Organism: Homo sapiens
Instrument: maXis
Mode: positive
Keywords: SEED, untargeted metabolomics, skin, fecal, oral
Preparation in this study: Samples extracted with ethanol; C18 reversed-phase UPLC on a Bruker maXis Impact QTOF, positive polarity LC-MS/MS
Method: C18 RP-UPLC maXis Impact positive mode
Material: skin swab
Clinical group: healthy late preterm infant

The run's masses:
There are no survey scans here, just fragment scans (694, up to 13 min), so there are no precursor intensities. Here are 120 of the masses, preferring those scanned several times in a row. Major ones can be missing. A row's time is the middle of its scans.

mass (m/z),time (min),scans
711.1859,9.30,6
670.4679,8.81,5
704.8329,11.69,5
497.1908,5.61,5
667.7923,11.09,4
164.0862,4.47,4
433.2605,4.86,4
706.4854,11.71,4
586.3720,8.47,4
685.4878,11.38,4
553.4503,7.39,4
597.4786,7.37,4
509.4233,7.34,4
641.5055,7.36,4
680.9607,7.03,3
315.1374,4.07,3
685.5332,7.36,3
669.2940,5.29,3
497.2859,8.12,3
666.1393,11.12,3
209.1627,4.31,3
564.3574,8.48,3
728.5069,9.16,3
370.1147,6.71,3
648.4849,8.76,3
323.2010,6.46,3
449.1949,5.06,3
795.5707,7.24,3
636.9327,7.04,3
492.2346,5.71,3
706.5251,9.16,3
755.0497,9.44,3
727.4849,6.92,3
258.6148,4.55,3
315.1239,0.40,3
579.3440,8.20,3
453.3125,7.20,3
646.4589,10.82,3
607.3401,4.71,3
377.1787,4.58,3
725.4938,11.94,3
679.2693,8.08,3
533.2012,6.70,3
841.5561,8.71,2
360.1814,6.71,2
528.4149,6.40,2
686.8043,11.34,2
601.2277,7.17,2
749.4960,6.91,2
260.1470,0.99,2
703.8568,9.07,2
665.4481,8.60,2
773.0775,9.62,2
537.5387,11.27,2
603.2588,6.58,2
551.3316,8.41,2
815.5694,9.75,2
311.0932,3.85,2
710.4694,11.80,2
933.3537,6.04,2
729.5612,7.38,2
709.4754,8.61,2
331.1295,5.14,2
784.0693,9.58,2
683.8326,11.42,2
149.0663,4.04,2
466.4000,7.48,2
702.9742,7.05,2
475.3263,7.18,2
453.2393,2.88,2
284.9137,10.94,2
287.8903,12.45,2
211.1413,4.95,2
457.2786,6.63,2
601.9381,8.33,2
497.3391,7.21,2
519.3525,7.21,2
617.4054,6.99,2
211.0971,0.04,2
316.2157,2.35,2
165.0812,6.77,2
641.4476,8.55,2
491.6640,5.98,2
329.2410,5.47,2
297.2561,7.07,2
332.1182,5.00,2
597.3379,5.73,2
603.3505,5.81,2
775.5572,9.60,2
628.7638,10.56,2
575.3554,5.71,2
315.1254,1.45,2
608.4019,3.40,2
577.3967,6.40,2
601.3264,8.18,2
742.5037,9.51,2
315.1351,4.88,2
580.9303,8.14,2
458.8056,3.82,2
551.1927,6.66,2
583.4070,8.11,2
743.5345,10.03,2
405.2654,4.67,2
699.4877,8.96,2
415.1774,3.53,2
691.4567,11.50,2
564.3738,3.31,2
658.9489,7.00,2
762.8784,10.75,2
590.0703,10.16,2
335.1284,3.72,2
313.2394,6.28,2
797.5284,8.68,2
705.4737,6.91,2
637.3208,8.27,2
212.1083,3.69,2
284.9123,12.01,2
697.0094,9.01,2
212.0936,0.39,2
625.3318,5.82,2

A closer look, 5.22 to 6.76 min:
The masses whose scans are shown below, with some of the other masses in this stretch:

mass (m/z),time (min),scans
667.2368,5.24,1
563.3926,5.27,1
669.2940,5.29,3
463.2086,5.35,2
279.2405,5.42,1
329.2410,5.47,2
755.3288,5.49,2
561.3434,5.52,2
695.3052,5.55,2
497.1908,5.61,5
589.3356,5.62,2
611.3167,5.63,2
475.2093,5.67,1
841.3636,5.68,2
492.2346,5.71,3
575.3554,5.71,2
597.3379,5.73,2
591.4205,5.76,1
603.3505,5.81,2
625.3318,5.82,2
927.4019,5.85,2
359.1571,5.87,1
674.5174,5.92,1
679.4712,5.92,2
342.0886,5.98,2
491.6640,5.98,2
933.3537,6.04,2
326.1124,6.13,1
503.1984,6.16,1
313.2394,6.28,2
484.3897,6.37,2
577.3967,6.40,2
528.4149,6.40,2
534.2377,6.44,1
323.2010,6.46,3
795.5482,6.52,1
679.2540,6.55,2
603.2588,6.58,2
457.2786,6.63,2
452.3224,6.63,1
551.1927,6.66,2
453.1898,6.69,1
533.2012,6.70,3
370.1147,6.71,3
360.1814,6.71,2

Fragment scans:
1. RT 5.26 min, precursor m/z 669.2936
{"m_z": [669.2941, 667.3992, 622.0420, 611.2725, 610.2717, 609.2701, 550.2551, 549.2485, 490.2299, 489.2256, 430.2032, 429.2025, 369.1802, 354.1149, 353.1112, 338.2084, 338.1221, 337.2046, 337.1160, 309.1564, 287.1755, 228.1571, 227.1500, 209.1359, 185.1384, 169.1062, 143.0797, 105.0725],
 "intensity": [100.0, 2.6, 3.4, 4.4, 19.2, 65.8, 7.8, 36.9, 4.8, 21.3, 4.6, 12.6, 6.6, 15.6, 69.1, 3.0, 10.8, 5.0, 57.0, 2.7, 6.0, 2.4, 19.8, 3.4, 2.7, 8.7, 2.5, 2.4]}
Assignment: Losses from the precursor: C2H4O2 to 609.2701, C6H12O6 to 489.2256.

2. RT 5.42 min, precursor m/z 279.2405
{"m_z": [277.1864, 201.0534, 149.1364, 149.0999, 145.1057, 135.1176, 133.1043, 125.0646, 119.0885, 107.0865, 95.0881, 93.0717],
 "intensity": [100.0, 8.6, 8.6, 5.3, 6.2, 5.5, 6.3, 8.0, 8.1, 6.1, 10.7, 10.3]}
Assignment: No confident match or formula.

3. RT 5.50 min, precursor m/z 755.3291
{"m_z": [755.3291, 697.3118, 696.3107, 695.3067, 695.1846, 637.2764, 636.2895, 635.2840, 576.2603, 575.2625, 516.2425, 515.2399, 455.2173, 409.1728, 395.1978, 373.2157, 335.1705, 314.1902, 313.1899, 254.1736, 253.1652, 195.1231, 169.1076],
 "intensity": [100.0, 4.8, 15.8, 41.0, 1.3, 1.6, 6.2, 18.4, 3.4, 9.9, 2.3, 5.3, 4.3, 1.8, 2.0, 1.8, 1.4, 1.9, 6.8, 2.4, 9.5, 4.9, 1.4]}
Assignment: Losses from the precursor: C2H4O2 to 695.3067, C6H12O6 to 575.2625.

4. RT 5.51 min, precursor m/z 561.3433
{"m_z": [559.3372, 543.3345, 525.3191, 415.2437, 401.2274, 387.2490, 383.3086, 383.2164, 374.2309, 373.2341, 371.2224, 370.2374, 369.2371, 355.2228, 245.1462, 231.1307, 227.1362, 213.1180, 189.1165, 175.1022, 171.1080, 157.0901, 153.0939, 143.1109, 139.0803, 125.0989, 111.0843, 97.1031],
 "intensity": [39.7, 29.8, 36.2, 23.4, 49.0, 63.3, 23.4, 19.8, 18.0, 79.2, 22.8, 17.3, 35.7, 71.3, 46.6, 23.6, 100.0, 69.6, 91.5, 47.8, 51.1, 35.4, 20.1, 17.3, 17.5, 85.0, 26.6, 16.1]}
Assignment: Losses from the precursor: H2O to 543.3345, 2 H2O to 525.3191. By mass alone: 97.1031 C7H13+.

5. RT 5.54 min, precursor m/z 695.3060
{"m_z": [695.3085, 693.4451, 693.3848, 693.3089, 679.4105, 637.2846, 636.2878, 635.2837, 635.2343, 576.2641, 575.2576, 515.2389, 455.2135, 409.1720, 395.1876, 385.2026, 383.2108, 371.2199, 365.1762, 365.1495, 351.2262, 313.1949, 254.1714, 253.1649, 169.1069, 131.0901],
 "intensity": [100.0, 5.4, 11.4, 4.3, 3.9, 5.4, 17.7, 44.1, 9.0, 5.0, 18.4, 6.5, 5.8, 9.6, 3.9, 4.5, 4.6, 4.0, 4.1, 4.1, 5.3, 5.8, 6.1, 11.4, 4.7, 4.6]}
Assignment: Losses from the precursor: C2H4O2 to 635.2837, C6H12O6 to 515.2389.

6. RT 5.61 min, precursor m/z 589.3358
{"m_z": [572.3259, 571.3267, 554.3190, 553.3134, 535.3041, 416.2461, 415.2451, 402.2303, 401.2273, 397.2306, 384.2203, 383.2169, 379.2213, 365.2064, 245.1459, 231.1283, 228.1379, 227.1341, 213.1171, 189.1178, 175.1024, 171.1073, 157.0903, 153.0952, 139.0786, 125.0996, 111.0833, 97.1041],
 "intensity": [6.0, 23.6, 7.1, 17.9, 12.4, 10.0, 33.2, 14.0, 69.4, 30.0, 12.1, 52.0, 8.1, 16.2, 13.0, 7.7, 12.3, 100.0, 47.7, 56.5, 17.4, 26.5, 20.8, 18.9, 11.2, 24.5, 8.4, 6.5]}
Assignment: Losses from the precursor: H2O to 571.3267, 2 H2O to 553.3134, 3 H2O to 535.3041.

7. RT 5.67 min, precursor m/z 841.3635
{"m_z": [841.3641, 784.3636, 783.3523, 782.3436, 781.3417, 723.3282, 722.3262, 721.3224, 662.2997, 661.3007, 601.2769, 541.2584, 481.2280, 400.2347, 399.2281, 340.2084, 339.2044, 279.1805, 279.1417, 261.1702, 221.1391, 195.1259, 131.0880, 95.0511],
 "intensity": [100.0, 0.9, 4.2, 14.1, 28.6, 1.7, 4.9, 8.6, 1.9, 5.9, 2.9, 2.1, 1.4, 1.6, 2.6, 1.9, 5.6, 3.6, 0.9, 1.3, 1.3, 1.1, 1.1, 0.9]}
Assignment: Losses from the precursor: C2H4O2 to 781.3417, C6H12O6 to 661.3007.

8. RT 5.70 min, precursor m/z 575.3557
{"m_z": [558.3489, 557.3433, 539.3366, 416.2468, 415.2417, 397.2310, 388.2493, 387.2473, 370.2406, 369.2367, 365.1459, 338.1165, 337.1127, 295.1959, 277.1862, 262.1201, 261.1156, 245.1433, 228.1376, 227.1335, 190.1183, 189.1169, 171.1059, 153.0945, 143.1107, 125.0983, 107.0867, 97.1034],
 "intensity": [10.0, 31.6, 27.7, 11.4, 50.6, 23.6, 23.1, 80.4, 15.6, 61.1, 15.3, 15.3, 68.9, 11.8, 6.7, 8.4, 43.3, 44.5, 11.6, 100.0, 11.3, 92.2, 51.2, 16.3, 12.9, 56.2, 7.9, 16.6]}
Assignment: Losses from the precursor: H2O to 557.3433, 2 H2O to 539.3366. By mass alone: 107.0867 C8H11+.

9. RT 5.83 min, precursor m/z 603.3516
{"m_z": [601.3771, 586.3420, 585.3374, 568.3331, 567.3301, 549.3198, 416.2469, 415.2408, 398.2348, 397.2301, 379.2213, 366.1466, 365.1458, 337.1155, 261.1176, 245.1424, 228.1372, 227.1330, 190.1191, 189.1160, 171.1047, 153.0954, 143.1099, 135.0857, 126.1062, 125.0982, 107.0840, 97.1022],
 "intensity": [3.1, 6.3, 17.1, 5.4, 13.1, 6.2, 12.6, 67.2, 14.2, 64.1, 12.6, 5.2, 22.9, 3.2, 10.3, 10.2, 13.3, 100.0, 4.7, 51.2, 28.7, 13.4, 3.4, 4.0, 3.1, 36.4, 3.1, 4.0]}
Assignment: Losses from the precursor: H2O to 585.3374, 2 H2O to 567.3301. By mass alone: 125.0982 C8H13O+.

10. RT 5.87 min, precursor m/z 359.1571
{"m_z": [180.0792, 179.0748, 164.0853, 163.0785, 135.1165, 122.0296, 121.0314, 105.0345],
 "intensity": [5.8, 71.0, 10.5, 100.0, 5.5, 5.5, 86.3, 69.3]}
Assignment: Tentative composition C13H27O11+. Possibly formed in the source. Much of the strong signal is not assigned to this ion.

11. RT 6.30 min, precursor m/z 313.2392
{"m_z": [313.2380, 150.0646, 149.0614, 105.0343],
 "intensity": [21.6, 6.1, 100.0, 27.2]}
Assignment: Formula candidates: C18H33O4+, score 0.63. Top candidate: [M+H]+ of C18H32O4. Under C18H33O4+: assigned ions: 149.0614 C9H9O2+, 105.0343 C7H5O+.

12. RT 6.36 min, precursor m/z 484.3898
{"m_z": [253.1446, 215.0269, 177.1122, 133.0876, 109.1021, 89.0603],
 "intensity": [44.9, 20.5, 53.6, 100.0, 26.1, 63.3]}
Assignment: Tentative composition C24H54NO8+. This scan alone may not settle the call. Estimated probability 0.71.
Peak formulas, by exact mass: 89.0603: C4H9O2+ | 109.1021: C8H13+ | 133.0876: C6H13O3+ | 177.1122: C8H17O4+ | 253.1446: C14H21O4+
Ranked candidates for C24H50O8 [M+NH4]+: CCCCCCCCCCOCCOCCOCCOCCOCCOCCOCCO (0.29) | something else (0.71)

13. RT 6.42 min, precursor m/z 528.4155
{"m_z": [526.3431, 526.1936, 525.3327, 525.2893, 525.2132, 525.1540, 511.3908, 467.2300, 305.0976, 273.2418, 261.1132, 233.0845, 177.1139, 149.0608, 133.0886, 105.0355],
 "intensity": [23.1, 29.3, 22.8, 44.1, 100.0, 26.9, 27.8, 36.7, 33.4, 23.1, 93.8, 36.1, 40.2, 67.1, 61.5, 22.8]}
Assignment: Tentative composition C26H58NO9+. This scan alone may not settle the call.

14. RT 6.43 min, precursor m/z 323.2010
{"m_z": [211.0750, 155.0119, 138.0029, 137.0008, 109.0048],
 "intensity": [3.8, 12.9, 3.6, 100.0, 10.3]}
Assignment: Tentative composition C15H32O5P+. Estimated probability 0.72. Class: Organic phosphonic acids and derivatives. This scan alone may not settle the call.
Peak formulas, by exact mass: 109.0048: C2H6O3P+ | 137.0008: C3H6O4P+
Ranked candidates for C15H31O5P [M+H]+: butyl 3-dibutoxyphosphorylpropanoate, CCCCOC(=O)CCP(=O)(OCCCC)OCCCC (0.22) | butyl 2-dibutoxyphosphorylpropanoate, CCCCOC(=O)C(C)P(=O)(OCCCC)OCCCC (0.04) | something else (0.74)

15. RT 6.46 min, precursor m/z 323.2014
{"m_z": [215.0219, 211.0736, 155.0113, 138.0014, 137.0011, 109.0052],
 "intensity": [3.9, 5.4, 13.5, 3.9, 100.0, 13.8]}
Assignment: Tentative composition C15H32O5P+. Estimated probability 0.72. Class: Organic phosphonic acids and derivatives. This scan alone may not settle the call.
Peak formulas, by exact mass: 109.0052: C2H6O3P+ | 137.0011: C3H6O4P+ | 211.0736: C7H16O5P+
Ranked candidates for C15H31O5P [M+H]+: butyl 3-dibutoxyphosphorylpropanoate, CCCCOC(=O)CCP(=O)(OCCCC)OCCCC (0.22) | butyl 2-dibutoxyphosphorylpropanoate, CCCCOC(=O)C(C)P(=O)(OCCCC)OCCCC (0.04) | something else (0.74)

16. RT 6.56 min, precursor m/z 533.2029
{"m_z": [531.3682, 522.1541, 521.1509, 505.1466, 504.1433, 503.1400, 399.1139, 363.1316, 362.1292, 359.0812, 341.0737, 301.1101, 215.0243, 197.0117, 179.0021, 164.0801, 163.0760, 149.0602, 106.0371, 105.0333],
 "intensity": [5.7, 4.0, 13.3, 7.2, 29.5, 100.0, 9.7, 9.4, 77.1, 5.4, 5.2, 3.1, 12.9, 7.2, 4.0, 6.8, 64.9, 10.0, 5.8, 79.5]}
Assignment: Tentative composition C26H26FN8O4+. This spectrum alone may not be enough to confirm it. Estimated probability 0.72.
Ranked candidates for C26H25FN8O4 [M+H]+: C#CCN(Cc1cc2c(=O)[nH]c(C)nc2cc1C)c1ccc(C(=O)NC(CCc2nn[nH]n2)C(=O)O)c(F)c1 (0.50) | something else (0.50)

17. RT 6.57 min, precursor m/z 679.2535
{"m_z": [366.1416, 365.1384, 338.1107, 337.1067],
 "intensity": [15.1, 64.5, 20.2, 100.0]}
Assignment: Likely formula C19H20O5 ([2M+Na]+, ion C38H40NaO10+). This ion alone may not settle the call. Estimated probability 0.76.

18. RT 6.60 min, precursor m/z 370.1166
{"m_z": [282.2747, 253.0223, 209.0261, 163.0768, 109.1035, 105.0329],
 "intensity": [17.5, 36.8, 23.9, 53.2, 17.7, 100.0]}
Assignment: Formula candidates: C16H20NO9+, score 0.11.

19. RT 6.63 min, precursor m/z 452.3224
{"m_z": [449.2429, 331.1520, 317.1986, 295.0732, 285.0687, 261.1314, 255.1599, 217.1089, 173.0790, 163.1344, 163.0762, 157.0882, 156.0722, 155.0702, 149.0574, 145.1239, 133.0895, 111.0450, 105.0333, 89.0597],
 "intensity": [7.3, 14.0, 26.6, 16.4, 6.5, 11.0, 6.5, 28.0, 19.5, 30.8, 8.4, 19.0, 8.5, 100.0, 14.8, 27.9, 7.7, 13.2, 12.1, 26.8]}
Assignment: [M+NH4]+ of C22H42O8; best candidate, uncertain: Bis[2-(2-butoxyethoxy)ethyl] hexandioate, CCCCOCCOCCOC(=O)CCCCC(=O)OCCOCCOCCCC. Estimated probability 0.55.
Peak formulas, by exact mass: 89.0597: C4H9O2+ | 105.0333: C7H5O+ | 111.0450: C6H7O2+ | 145.1239: C8H17O2+ | 155.0702: C8H11O3+ | 163.0762: C10H11O2+ | 163.1344: C8H19O3+ | 217.1089: C10H17O5+
Ranked candidates for C22H42O8 [M+NH4]+: Bis[2-(2-butoxyethoxy)ethyl] hexandioate, CCCCOCCOCCOC(=O)CCCCC(=O)OCCOCCOCCCC (0.55) | bis[2-[2-(2-methylpropoxy)ethoxy]ethyl] hexanedioate, CC(C)COCCOCCOC(=O)CCCCC(=O)OCCOCCOCC(C)C (0.09) | bis[2-(2-butoxyethoxy)ethyl] 2-propylpropanedioate, CCCCOCCOCCOC(=O)C(CCC)C(=O)OCCOCCOCCCC (0.03) | something else (0.33)

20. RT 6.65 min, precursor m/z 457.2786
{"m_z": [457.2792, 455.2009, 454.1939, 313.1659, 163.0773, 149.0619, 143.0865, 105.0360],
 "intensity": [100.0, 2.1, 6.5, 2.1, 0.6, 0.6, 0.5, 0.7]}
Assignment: Comes out with scan 19, and the two masses fit one molecule, C22H42O8, as [M+NH4]+ there and [M+Na]+ here. The ion is then C22H42NaO8+.

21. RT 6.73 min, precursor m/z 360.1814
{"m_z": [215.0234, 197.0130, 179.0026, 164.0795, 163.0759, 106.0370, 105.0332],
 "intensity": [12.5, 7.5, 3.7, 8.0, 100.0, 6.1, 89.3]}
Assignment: [M+NH4]+ of C20H22O5; best candidate, uncertain: Di(propylene glycol) dibenzoate, CC(COCC(C)OC(=O)c1ccccc1)OC(=O)c1ccccc1. Estimated probability 0.62. Class: Benzene and substituted derivatives.
Peak formulas, by exact mass: 105.0332: C7H5O+ | 163.0759: C10H11O2+
Ranked candidates for C20H22O5 [M+NH4]+: Di(propylene glycol) dibenzoate, CC(COCC(C)OC(=O)c1ccccc1)OC(=O)c1ccccc1 (0.62) | 2-(2-benzoyloxypropoxy)propyl benzoate, CC(COC(=O)c1ccccc1)OCC(C)OC(=O)c1ccccc1 (0.14) | 2-(1-benzoyloxypropan-2-yloxy)propyl benzoate, CC(COC(=O)c1ccccc1)OC(C)COC(=O)c1ccccc1 (0.06) | 3-(3-benzoyloxypropoxy)propyl benzoate, O=C(OCCCOCCCOC(=O)c1ccccc1)c1ccccc1 (0.04) | something else (0.14)

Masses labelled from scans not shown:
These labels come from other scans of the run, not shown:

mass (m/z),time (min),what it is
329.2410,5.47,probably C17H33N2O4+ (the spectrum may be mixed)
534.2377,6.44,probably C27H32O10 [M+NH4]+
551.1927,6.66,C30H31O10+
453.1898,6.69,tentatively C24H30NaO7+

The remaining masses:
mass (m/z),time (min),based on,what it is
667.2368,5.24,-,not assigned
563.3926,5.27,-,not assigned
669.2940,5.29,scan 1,not assigned
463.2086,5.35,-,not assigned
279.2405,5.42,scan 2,not assigned
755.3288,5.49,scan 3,not assigned
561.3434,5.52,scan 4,not assigned
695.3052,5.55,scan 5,not assigned
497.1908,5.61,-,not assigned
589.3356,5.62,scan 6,not assigned
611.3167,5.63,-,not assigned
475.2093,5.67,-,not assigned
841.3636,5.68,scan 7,not assigned
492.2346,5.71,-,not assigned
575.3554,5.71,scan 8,not assigned
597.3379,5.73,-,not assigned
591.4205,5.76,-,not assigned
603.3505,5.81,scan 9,not assigned
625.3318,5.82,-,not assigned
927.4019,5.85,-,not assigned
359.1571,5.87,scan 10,tentatively C13H27O11+ (the spectrum may be mixed)
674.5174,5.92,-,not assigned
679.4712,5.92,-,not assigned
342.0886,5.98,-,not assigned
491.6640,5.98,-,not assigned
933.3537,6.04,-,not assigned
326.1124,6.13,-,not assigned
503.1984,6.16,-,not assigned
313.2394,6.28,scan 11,not assigned
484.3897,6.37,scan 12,tentatively C24H54NO8+
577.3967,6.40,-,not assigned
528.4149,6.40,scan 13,tentatively C26H58NO9+
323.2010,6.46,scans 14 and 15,tentatively C15H32O5P+
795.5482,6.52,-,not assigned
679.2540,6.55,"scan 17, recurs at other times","probably C19H20O5 [2M+Na]+ (perhaps background, or a peak's tail)"
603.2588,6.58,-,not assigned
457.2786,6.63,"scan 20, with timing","probably [M+Na]+ of the molecule that gives 452.3224 (tentatively Bis[2-(2-butoxyethoxy)ethyl] hexandioate), usually a lab contaminant"
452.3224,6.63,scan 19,"tentatively Bis[2-(2-butoxyethoxy)ethyl] hexandioate, C22H42O8 [M+NH4]+, usually a lab contaminant"
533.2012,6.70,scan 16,tentatively C26H26FN8O4+
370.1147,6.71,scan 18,not assigned
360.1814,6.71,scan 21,"tentatively Di(propylene glycol) dibenzoate, C20H22O5 [M+NH4]+, usually a lab contaminant"

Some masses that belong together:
- At 6.63 min, 2 masses probably come from one molecule, tentatively Bis[2-(2-butoxyethoxy)ethyl] hexandioate (C22H42O8), usually a lab contaminant: 452.3224 [M+NH4]+ and 457.2786 [M+Na]+.